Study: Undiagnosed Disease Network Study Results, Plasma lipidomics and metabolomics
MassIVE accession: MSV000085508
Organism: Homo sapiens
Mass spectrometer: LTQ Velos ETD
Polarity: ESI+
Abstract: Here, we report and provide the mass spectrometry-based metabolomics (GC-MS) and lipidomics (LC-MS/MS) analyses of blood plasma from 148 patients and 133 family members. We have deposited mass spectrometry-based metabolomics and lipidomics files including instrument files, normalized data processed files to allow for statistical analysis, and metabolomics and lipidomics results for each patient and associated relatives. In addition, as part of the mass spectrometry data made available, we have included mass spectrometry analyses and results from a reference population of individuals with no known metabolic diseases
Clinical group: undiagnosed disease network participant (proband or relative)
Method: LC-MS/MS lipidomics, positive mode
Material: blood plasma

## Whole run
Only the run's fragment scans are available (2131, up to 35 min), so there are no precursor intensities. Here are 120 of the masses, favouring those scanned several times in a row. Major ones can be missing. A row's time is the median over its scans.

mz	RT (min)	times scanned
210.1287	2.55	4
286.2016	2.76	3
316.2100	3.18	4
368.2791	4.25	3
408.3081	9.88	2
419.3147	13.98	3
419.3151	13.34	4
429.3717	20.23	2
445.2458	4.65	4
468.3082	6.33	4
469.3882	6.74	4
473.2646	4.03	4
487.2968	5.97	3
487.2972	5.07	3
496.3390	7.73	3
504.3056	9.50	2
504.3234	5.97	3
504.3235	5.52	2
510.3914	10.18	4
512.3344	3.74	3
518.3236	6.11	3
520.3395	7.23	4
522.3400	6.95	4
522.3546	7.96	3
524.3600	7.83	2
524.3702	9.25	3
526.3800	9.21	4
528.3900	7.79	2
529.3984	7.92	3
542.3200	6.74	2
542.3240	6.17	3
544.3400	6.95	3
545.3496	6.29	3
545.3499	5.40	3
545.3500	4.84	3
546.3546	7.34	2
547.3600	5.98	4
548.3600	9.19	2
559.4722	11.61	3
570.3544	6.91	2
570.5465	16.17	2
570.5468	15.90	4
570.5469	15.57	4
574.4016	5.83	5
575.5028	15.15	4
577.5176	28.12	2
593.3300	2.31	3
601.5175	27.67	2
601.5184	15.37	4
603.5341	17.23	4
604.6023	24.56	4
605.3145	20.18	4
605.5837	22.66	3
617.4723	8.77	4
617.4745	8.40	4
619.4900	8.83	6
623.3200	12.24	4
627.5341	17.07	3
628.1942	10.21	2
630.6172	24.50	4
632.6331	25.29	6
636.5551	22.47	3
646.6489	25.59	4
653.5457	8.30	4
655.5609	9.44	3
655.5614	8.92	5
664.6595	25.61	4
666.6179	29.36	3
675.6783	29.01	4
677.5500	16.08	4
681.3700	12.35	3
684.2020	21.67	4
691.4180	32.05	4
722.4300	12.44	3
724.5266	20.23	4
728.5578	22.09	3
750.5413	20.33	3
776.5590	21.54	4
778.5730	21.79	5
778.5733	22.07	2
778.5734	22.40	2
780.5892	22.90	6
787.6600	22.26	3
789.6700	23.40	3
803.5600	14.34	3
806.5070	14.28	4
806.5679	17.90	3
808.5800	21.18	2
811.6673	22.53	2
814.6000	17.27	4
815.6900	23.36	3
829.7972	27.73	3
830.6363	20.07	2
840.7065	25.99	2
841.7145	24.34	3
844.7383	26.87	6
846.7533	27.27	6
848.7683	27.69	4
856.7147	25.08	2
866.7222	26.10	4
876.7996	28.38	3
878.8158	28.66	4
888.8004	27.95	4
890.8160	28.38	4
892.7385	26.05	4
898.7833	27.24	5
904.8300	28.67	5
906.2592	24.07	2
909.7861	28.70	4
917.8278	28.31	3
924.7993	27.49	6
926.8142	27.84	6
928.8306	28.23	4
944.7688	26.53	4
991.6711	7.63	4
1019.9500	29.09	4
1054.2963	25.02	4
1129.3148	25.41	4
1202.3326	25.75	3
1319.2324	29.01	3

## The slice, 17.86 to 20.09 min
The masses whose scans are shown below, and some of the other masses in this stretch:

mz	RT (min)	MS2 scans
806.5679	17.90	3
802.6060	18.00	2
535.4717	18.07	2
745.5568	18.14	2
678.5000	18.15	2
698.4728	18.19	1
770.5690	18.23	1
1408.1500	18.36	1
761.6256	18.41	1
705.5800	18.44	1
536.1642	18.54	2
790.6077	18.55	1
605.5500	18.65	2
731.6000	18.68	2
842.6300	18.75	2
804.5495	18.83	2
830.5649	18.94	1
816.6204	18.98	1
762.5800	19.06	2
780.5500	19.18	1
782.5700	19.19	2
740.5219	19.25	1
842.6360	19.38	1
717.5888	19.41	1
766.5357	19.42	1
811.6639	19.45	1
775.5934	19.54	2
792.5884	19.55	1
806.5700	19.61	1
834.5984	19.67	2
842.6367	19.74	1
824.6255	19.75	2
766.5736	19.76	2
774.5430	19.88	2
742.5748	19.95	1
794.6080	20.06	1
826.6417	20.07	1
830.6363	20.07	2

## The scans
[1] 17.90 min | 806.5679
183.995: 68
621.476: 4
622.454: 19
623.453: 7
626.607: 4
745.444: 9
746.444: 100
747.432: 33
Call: Best ion formula, uncertain: C46H81NO8P+. Much of the strong signal is not assigned to this ion.

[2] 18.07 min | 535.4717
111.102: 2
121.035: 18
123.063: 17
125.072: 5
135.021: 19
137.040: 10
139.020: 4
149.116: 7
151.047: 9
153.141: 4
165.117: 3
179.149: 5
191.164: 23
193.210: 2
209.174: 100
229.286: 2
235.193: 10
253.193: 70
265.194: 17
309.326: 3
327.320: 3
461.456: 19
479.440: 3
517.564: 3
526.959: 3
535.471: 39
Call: The ion is C34H63O4+. A better scan would help confirm this.

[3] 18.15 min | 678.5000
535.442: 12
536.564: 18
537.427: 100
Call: Likely inorganic or metal-containing ion. A better scan would help confirm this.

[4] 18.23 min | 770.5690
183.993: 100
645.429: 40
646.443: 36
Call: Best ion formula, uncertain: C43H81NO8P+.
Assigned peaks:
646.443 C34H65NO8P+ loss of C9H16
183.993 C7H5O4P+•

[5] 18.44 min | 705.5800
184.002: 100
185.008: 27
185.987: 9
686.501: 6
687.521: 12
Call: Best ion formula, uncertain: C40H82O7P+. A better scan would help confirm this.

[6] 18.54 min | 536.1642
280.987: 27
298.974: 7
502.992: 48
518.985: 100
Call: Likely siloxane background ion. A better scan would help confirm this.

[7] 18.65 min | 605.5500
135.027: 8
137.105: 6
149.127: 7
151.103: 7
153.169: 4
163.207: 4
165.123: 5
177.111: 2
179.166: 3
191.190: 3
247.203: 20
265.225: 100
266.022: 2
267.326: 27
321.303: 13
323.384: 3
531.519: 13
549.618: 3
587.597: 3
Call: The ion is C39H73O4+. A better scan would help confirm this. Much of the strong signal is not assigned to this ion.

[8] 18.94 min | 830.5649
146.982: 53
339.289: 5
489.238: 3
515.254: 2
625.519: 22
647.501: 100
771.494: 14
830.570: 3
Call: Ion C46H82NNaO8P+, likely [M+Na]+ of C46H82NO8P; structure open. Likely class: Glycerophospholipids.
Assigned peaks:
830.570 C46H82NNaO8P+ precursor
771.494 C43H73NaO8P+ loss of C3H9N
339.289 C21H39O3+
146.982 C2H5NaO4P+

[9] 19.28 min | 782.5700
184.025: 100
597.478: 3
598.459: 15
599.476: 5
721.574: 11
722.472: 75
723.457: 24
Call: Best ion formula, uncertain: C44H81NO8P+.

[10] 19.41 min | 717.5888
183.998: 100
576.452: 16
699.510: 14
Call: Best ion formula, uncertain: C40H82N2O6P+. A better scan would help confirm this.

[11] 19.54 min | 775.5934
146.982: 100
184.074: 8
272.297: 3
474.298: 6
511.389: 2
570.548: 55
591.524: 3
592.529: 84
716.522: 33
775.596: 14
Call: Best ion formula, uncertain: C42H84N2O8P+. A better scan would help confirm this.
Assigned peaks:
775.596 C42H84N2O8P+ precursor
716.522 C39H75NO8P+ loss of C3H9N
592.529 C37H70NO4+ loss of C5H14NO4P
570.548 C35H72NO4+
474.298 C24H45NO6P+
184.074 C5H15NO4P+

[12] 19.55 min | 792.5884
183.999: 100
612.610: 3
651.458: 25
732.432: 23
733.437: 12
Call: Best ion formula, uncertain: C46H83NO7P+. A better scan would help confirm this.

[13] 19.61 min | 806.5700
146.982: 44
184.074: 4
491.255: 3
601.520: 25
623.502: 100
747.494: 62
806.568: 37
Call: Likely the lipid PC 36:3 (C44H82NO8P, [M+Na]+).
Assigned peaks:
806.568 C44H82NNaO8P+ precursor
747.494 C41H73NaO8P+ loss of C3H9N
601.520 C39H69O4+
146.982 C2H5NaO4P+

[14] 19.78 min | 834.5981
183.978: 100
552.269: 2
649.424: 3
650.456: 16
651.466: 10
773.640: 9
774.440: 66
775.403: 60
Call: Best ion formula, uncertain: C48H85NO8P+. A better scan would help confirm this.

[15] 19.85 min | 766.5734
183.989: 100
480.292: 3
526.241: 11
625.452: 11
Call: The ion is C44H81NO7P+. A better scan would help confirm this.

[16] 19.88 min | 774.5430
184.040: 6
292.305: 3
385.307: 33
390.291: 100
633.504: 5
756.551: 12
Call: The ion is C45H77NO7P+. Likely class: Glycerophospholipids. A better scan would help confirm this.
Assigned peaks:
184.040 C11H6NO2+

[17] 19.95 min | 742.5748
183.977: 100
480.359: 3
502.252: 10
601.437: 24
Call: Best ion formula, uncertain: C42H81NO7P+. A better scan would help confirm this.

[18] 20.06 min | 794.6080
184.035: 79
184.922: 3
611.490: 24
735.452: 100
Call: Best ion formula, uncertain: C46H85NO7P+. A better scan would help confirm this. Much of the strong signal is not assigned to this ion.

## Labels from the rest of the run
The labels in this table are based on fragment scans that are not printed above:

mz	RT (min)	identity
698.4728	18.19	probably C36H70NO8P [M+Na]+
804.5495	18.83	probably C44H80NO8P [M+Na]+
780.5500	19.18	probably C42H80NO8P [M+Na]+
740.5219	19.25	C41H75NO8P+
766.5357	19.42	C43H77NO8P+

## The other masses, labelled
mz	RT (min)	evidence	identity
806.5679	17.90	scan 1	tentatively C46H81NO8P+ (the spectrum may be mixed)
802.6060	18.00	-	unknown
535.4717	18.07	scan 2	probably C34H63O4+
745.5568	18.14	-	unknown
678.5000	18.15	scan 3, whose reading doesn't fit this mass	unknown
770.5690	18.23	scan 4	tentatively C43H81NO8P+
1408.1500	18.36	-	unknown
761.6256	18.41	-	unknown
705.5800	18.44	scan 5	tentatively C40H82O7P+
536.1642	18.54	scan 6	probably a siloxane background ion
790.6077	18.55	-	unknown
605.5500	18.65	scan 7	probably C39H73O4+ (the spectrum may be mixed)
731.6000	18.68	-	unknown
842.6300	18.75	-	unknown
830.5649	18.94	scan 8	probably C46H82NO8P [M+Na]+
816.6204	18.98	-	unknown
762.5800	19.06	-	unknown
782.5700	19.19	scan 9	tentatively C44H81NO8P+
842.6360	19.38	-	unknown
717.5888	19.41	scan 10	tentatively C40H82N2O6P+
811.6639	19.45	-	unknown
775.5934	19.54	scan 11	tentatively C42H84N2O8P+
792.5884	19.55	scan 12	tentatively C46H83NO7P+
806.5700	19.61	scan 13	likely PC 36:3, C44H82NO8P [M+Na]+
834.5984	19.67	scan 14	tentatively C48H85NO8P+
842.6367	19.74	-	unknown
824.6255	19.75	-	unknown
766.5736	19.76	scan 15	probably C44H81NO7P+
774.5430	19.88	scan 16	probably C45H77NO7P+
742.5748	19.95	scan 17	tentatively C42H81NO7P+
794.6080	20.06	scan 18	tentatively C46H85NO7P+ (the spectrum may be mixed)
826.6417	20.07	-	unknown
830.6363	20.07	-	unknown